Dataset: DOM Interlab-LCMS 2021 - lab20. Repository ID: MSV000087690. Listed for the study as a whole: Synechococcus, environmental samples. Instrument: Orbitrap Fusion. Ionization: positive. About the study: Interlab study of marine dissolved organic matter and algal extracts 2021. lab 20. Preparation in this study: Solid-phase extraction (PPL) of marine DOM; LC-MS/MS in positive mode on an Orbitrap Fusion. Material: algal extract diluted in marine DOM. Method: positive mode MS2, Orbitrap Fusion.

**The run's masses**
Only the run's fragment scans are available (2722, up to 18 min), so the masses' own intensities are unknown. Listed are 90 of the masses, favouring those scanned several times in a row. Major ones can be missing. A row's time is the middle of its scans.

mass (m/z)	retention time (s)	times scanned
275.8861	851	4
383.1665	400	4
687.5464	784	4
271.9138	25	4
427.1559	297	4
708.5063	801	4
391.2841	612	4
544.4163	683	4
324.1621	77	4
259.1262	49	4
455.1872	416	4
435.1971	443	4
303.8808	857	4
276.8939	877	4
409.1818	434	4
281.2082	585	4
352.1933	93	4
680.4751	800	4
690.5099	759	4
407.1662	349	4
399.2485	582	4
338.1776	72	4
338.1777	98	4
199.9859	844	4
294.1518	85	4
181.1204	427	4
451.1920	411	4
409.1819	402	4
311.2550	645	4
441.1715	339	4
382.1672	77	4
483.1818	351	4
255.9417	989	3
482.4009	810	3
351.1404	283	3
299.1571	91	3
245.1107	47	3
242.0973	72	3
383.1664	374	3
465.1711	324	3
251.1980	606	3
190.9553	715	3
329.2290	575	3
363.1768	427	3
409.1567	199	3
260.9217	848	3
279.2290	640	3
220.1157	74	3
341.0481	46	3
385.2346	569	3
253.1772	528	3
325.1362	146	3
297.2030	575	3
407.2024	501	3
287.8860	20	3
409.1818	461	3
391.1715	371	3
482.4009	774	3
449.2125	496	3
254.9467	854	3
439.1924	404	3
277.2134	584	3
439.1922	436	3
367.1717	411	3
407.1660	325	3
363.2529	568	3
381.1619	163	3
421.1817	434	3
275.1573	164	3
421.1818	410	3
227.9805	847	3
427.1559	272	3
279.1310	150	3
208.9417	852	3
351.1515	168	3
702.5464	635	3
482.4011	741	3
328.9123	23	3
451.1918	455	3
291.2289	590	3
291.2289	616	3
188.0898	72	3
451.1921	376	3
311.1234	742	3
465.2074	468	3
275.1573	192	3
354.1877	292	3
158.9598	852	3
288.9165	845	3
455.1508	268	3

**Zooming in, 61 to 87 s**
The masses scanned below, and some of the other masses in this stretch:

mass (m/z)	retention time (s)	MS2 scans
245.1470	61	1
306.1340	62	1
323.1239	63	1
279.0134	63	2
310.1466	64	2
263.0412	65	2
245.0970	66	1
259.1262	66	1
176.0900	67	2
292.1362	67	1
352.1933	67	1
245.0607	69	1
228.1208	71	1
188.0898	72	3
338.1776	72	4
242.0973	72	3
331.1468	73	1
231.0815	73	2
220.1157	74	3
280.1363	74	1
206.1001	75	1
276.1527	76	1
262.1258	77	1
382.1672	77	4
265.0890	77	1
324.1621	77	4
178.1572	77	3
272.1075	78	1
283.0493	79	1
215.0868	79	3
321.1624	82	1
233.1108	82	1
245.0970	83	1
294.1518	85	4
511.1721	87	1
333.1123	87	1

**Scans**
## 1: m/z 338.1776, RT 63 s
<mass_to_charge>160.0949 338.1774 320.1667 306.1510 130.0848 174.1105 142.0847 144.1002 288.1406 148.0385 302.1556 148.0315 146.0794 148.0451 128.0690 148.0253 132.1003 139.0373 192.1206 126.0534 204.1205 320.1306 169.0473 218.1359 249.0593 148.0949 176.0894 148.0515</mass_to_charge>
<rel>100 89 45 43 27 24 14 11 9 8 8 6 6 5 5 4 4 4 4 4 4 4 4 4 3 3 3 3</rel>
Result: Likely formula C14H27NO8 ([M+H]+, ion C14H28NO8+). (p = 0.95). Likely class: Organooxygen compounds.
Peaks:
  128.0690 C6H10NO2+
  130.0848 C6H12NO2+
  132.1003 C6H14NO2+
  139.0373 C7H7O3+
  142.0847 C7H12NO2+
  144.1002 C7H14NO2+
  146.0794 C6H12NO3+
  148.0385 C8H6NO2+
  160.0949 C7H14NO3+
  174.1105 C8H16NO3+
  288.1406 C13H22NO6+
  302.1556 C14H24NO6+
  306.1510 C13H24NO7+
  320.1667 C14H26NO7+
  338.1774 C14H28NO8+ precursor

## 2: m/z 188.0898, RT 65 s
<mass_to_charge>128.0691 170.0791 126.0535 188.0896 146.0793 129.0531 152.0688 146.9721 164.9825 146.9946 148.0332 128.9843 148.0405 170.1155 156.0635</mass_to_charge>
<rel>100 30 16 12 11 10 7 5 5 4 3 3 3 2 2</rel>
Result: The ion is C8H14NO4+. (p = 1.00).
Peaks:
  126.0535 C6H8NO2+
  128.0691 C6H10NO2+
  129.0531 C6H9O3+
  146.0793 C6H12NO3+
  152.0688 C8H10NO2+
  170.0791 C8H12NO3+
  188.0896 C8H14NO4+ precursor

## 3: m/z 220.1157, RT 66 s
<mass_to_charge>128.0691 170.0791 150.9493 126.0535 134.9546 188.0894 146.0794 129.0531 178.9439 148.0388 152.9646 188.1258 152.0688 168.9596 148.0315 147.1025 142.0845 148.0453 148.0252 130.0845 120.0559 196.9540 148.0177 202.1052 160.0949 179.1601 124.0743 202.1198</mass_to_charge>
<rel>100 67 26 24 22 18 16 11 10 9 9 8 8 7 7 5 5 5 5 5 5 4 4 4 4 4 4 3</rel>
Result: Likely formula C9H17NO5 ([M+H]+, ion C9H18NO5+). (p = 0.94).
Peaks:
  126.0535 C6H8NO2+
  128.0691 C6H10NO2+
  129.0531 C6H9O3+
  130.0845 C6H12NO2+
  142.0845 C7H12NO2+
  146.0794 C6H12NO3+
  152.0688 C8H10NO2+
  170.0791 C8H12NO3+
  188.0894 C8H14NO4+
  202.1052 C9H16NO4+

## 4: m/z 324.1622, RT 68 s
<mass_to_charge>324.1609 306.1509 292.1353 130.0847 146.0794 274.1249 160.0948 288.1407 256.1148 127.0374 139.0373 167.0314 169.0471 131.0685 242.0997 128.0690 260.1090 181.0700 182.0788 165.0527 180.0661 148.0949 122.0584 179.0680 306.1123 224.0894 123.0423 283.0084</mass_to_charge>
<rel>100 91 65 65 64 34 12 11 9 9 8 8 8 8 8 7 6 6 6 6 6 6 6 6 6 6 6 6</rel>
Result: The ion is C13H26NO8+. (p = 1.00). Likely class: Organooxygen compounds.
Peaks:
  122.0584 C7H8NO+
  123.0423 C7H7O2+
  127.0374 C6H7O3+
  128.0690 C6H10NO2+
  130.0847 C6H12NO2+
  131.0685 C6H11O3+
  139.0373 C7H7O3+
  146.0794 C6H12NO3+
  148.0949 C6H14NO3+
  160.0948 C7H14NO3+
  165.0527 C9H9O3+
  167.0314 C8H7O4+
  169.0471 C8H9O4+
  179.0680 C10H11O3+
  224.0894 C11H14NO4+
  242.0997 C11H16NO5+
  256.1148 C12H18NO5+
  260.1090 C11H18NO6+
  274.1249 C12H20NO6+
  288.1407 C13H22NO6+
  292.1353 C12H22NO7+
  306.1509 C13H24NO7+
  324.1609 C13H26NO8+ precursor

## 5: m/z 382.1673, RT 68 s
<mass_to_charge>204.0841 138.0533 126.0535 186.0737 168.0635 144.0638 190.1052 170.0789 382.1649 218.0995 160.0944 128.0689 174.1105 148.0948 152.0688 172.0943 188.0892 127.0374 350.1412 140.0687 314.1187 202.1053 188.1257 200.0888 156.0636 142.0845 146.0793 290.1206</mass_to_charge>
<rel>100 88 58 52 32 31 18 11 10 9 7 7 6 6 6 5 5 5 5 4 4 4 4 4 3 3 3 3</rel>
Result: Likely formula C15H27NO10 ([M+H]+, ion C15H28NO10+). (p = 0.95).
Peaks:
  126.0535 C6H8NO2+
  127.0374 C6H7O3+
  128.0689 C6H10NO2+
  138.0533 C7H8NO2+
  144.0638 C6H10NO3+
  148.0948 C6H14NO3+
  152.0688 C8H10NO2+
  160.0944 C7H14NO3+
  168.0635 C8H10NO3+
  170.0789 C8H12NO3+
  172.0943 C8H14NO3+
  174.1105 C8H16NO3+
  186.0737 C8H12NO4+
  188.0892 C8H14NO4+
  190.1052 C8H16NO4+
  204.0841 C8H14NO5+
  218.0995 C9H16NO5+
  350.1412 C14H24NO9+
  382.1649 C15H28NO10+ precursor

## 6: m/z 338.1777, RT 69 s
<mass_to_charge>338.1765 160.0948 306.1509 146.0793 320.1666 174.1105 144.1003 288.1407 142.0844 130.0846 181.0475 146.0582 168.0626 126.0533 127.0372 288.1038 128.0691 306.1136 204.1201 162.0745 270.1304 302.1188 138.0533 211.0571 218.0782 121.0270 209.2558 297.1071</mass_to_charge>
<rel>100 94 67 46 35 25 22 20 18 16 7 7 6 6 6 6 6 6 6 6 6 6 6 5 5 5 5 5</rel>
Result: The ion is C14H28NO8+. (p = 1.00).
Peaks:
  121.0270 C7H5O2+
  126.0533 C6H8NO2+
  127.0372 C6H7O3+
  128.0691 C6H10NO2+
  130.0846 C6H12NO2+
  138.0533 C7H8NO2+
  142.0844 C7H12NO2+
  144.1003 C7H14NO2+
  146.0582 C9H8NO+
  146.0793 C6H12NO3+
  160.0948 C7H14NO3+
  162.0745 C6H12NO4+
  168.0626 C8H10NO3+
  174.1105 C8H16NO3+
  181.0475 C9H9O4+
  204.1201 C9H18NO4+
  270.1304 C13H20NO5+
  288.1407 C13H22NO6+
  306.1509 C13H24NO7+
  320.1666 C14H26NO7+
  338.1765 C14H28NO8+ precursor

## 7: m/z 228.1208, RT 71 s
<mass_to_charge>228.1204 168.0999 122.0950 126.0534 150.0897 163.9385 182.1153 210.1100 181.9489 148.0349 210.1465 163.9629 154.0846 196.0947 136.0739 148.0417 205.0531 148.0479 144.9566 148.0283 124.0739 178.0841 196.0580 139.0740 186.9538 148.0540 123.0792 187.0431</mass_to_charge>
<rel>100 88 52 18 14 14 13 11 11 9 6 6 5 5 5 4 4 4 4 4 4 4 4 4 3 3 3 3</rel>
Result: Likely formula C11H17NO4 ([M+H]+, ion C11H18NO4+). (p = 0.71).
Peaks:
  122.0950 C8H12N+
  124.0739 C7H10NO+
  126.0534 C6H8NO2+
  136.0739 C8H10NO+
  139.0740 C8H11O2+
  150.0897 C9H12NO+
  154.0846 C8H12NO2+
  168.0999 C9H14NO2+
  178.0841 C10H12NO2+
  182.1153 C10H16NO2+
  196.0947 C10H14NO3+
  210.1100 C11H16NO3+
  228.1204 C11H18NO4+ precursor

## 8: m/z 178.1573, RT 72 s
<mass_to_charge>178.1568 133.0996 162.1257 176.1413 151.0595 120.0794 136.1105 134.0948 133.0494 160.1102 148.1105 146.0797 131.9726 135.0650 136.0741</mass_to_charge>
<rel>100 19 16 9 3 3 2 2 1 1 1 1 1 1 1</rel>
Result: Likely formula C12H19N ([M+H]+, ion C12H20N+). (p = 0.97).
Structure candidates for C12H19N [M+H]+, most likely first:
  2,6-Diisopropylaniline, CC(C)c1cccc(C(C)C)c1N, p=30%
  not listed, p=70%
Peaks:
  120.0794 C8H10N+
  133.0996 C10H13+
  134.0948 C9H12N+
  136.1105 C9H14N+
  148.1105 C10H14N+
  162.1257 C11H16N+
  178.1568 C12H20N+ precursor

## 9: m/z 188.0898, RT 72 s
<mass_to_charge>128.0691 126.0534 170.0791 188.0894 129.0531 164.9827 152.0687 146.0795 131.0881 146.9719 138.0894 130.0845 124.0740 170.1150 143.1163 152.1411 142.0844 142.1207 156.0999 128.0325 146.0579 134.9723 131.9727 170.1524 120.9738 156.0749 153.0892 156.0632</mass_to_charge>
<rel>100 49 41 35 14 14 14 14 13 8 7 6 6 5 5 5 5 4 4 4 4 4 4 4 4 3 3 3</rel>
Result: The ion is C8H14NO4+. (p = 1.00).
Peaks:
  124.0740 C7H10NO+
  126.0534 C6H8NO2+
  128.0691 C6H10NO2+
  129.0531 C6H9O3+
  130.0845 C6H12NO2+
  142.0844 C7H12NO2+
  146.0795 C6H12NO3+
  152.0687 C8H10NO2+
  170.0791 C8H12NO3+
  188.0894 C8H14NO4+ precursor

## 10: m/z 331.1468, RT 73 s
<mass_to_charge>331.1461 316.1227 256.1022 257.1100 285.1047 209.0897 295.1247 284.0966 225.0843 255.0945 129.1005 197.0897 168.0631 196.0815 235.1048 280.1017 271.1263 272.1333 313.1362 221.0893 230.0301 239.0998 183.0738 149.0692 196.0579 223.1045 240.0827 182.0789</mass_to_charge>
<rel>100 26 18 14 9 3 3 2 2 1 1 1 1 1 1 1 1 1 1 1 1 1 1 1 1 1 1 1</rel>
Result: Likely formula C14H22N2O7 ([M+H]+, ion C14H23N2O7+). (p = 1.00).
Peaks:
  129.1005 C6H13N2O+
  168.0631 C8H10NO3+
  197.0897 C9H13N2O3+
  209.0897 C10H13N2O3+
  225.0843 C10H13N2O4+
  235.1048 C12H15N2O3+
  255.0945 C11H15N2O5+
  256.1022 C11H16N2O5+•
  257.1100 C11H17N2O5+
  271.1263 C12H19N2O5+
  285.1047 C12H17N2O6+
  295.1247 C14H19N2O5+
  316.1227 C13H20N2O7+•
  331.1461 C14H23N2O7+ precursor

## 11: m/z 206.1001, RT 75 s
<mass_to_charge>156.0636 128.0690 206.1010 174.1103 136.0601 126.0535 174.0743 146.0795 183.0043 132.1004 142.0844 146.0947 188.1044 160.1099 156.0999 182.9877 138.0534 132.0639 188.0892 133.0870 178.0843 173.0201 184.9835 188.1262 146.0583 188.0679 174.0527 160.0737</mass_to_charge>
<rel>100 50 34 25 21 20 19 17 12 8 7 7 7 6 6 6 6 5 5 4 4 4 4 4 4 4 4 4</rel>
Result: The ion is C8H16NO5+. (p = 1.00).
Peaks:
  126.0535 C6H8NO2+
  128.0690 C6H10NO2+
  132.0639 C5H10NO3+
  132.1004 C6H14NO2+
  138.0534 C7H8NO2+
  142.0844 C7H12NO2+
  146.0795 C6H12NO3+
  156.0636 C7H10NO3+
  174.0743 C7H12NO4+
  188.0892 C8H14NO4+
  206.1010 C8H16NO5+ precursor

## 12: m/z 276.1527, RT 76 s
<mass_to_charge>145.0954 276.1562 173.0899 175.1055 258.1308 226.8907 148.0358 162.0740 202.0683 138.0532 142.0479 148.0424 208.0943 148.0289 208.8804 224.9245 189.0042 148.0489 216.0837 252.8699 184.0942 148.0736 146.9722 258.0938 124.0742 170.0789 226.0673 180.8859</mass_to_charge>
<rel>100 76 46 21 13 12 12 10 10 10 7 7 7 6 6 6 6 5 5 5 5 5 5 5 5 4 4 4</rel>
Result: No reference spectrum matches. Tentative formulas, best first: C11H22N3O5+, score 0.28. By mass alone: 173.0899 C7H13N2O3+, 162.0740 C6H12NO4+, 145.0954 C6H13N2O2+, 142.0479 C6H8NO3+.

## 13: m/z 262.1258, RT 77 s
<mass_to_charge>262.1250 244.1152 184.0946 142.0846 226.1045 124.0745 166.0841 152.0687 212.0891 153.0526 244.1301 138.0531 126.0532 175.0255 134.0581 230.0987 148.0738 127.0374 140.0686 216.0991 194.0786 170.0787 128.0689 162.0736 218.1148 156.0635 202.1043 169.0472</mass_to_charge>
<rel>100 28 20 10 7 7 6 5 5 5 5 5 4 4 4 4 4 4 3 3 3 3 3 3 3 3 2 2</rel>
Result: The ion is C11H20NO6+. (p = 0.99).
Peaks:
  124.0745 C7H10NO+
  126.0532 C6H8NO2+
  127.0374 C6H7O3+
  128.0689 C6H10NO2+
  134.0581 C8H8NO+
  138.0531 C7H8NO2+
  140.0686 C7H10NO2+
  142.0846 C7H12NO2+
  148.0738 C9H10NO+
  152.0687 C8H10NO2+
  153.0526 C8H9O3+
  156.0635 C7H10NO3+
  162.0736 C6H12NO4+
  166.0841 C9H12NO2+
  169.0472 C8H9O4+
  170.0787 C8H12NO3+
  184.0946 C9H14NO3+
  194.0786 C10H12NO3+
  202.1043 C9H16NO4+
  212.0891 C10H14NO4+
  226.1045 C11H16NO4+
  230.0987 C10H16NO5+
  244.1152 C11H18NO5+
  262.1250 C11H20NO6+ precursor

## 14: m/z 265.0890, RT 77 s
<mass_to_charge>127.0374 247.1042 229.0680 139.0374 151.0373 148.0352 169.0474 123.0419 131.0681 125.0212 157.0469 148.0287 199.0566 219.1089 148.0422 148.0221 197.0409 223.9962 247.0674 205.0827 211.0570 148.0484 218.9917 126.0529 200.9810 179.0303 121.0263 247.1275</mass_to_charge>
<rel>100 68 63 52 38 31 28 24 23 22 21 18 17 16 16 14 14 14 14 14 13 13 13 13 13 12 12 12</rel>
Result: Likely formula C10H16O8 ([M+H]+, ion C10H17O8+). (p = 0.72).
Structure candidates for C10H16O8 [M+H]+, most likely first:
  COC(=O)C1=CC(O)C(O)C(C(O)C(O)CO)O1, p=10%
  not listed, p=90%
Peaks:
  121.0263 C7H5O2+
  123.0419 C7H7O2+
  125.0212 C6H5O3+
  127.0374 C6H7O3+
  131.0681 C6H11O3+
  139.0374 C7H7O3+
  151.0373 C8H7O3+
  157.0469 C7H9O4+
  169.0474 C8H9O4+
  211.0570 C10H11O5+
  229.0680 C10H13O6+

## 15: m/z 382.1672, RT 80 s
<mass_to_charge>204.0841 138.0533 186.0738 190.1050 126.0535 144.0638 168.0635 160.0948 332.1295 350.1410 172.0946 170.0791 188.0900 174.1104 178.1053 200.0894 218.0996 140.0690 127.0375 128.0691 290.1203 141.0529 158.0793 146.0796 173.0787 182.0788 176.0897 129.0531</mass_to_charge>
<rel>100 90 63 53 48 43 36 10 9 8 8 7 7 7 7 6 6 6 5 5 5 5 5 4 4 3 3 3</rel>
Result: Likely formula C15H27NO10 ([M+H]+, ion C15H28NO10+). (p = 0.94).
Peaks:
  126.0535 C6H8NO2+
  127.0375 C6H7O3+
  128.0691 C6H10NO2+
  138.0533 C7H8NO2+
  140.0690 C7H10NO2+
  141.0529 C7H9O3+
  144.0638 C6H10NO3+
  158.0793 C7H12NO3+
  160.0948 C7H14NO3+
  168.0635 C8H10NO3+
  170.0791 C8H12NO3+
  172.0946 C8H14NO3+
  174.1104 C8H16NO3+
  178.1053 C7H16NO4+
  186.0738 C8H12NO4+
  188.0900 C8H14NO4+
  190.1050 C8H16NO4+
  200.0894 C9H14NO4+
  204.0841 C8H14NO5+
  218.0996 C9H16NO5+
  290.1203 C12H20NO7+
  332.1295 C14H22NO8+
  350.1410 C14H24NO9+

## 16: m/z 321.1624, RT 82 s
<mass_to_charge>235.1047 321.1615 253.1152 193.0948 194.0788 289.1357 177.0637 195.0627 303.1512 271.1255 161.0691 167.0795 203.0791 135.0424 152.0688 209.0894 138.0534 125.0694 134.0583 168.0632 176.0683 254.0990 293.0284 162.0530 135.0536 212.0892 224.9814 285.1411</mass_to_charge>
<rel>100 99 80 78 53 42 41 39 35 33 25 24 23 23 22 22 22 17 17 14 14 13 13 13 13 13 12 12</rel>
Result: Likely formula C13H24N2O7 ([M+H]+, ion C13H25N2O7+). (p = 0.90).
Peaks:
  125.0694 C6H9N2O+
  134.0583 C8H8NO+
  135.0424 C8H7O2+
  135.0536 C7H7N2O+
  138.0534 C7H8NO2+
  152.0688 C8H10NO2+
  161.0691 C9H9N2O+
  162.0530 C9H8NO2+
  167.0795 C8H11N2O2+
  168.0632 C8H10NO3+
  176.0683 C10H10NO2+
  193.0948 C10H13N2O2+
  194.0788 C10H12NO3+
  195.0627 C10H11O4+
  203.0791 C11H11N2O2+
  209.0894 C10H13N2O3+
  212.0892 C10H14NO4+
  235.1047 C12H15N2O3+
  253.1152 C12H17N2O4+
  254.0990 C12H16NO5+
  271.1255 C12H19N2O5+
  285.1411 C13H21N2O5+
  289.1357 C12H21N2O6+
  303.1512 C13H23N2O6+
  321.1615 C13H25N2O7+ precursor

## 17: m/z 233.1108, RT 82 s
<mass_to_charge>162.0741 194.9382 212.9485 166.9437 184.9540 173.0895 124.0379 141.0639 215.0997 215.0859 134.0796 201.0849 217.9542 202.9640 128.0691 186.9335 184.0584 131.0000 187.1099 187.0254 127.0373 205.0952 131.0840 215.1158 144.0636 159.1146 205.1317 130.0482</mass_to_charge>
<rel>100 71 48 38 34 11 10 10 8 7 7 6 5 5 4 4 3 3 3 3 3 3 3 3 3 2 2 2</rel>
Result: Likely formula C9H16N2O5 ([M+H]+, ion C9H17N2O5+).

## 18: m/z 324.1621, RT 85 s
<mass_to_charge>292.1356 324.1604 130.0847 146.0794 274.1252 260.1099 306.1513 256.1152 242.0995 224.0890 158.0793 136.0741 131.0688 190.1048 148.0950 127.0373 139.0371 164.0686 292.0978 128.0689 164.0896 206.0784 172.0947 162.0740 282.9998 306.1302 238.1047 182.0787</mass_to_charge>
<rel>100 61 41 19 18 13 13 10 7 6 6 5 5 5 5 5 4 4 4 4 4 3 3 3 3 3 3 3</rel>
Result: The ion is C13H26NO8+. (p = 1.00).
Peaks:
  127.0373 C6H7O3+
  130.0847 C6H12NO2+
  131.0688 C6H11O3+
  136.0741 C8H10NO+
  139.0371 C7H7O3+
  146.0794 C6H12NO3+
  148.0950 C6H14NO3+
  158.0793 C7H12NO3+
  190.1048 C8H16NO4+
  224.0890 C11H14NO4+
  242.0995 C11H16NO5+
  256.1152 C12H18NO5+
  260.1099 C11H18NO6+
  274.1252 C12H20NO6+
  292.1356 C12H22NO7+
  306.1513 C13H24NO7+
  324.1604 C13H26NO8+ precursor

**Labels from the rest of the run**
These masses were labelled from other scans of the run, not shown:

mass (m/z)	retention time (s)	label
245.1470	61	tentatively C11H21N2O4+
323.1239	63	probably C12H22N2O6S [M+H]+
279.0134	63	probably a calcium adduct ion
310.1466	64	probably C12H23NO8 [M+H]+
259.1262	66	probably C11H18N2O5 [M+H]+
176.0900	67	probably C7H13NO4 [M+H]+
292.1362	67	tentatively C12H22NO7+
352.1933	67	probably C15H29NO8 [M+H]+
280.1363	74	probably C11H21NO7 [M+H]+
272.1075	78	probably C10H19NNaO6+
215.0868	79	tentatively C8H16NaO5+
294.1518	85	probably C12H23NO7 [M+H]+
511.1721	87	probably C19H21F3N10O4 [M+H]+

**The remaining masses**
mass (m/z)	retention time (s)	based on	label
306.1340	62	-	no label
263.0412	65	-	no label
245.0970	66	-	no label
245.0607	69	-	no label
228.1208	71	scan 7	probably C11H17NO4 [M+H]+
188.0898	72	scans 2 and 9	C8H14NO4+
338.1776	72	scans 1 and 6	probably C14H27NO8 [M+H]+
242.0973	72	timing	probably [M+Na]+ of the molecule that gives 220.1157 (C9H17NO5)
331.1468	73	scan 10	probably C14H22N2O7 [M+H]+
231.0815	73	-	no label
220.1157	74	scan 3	probably C9H17NO5 [M+H]+
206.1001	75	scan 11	C8H16NO5+
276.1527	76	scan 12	no label
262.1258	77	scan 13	C11H20NO6+
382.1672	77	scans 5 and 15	probably C15H27NO10 [M+H]+
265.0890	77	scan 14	probably C10H16O8 [M+H]+
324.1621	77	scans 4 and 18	C13H26NO8+
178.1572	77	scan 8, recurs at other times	probably C12H19N [M+H]+ (perhaps background, or a peak's tail)
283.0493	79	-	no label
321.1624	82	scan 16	probably C13H24N2O7 [M+H]+
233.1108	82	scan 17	probably C9H16N2O5 [M+H]+
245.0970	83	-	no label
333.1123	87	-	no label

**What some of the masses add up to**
- At 74 s, 2 masses probably come from one molecule, C9H17NO5: 220.1157 [M+H]+ and 242.0973 [M+Na]+.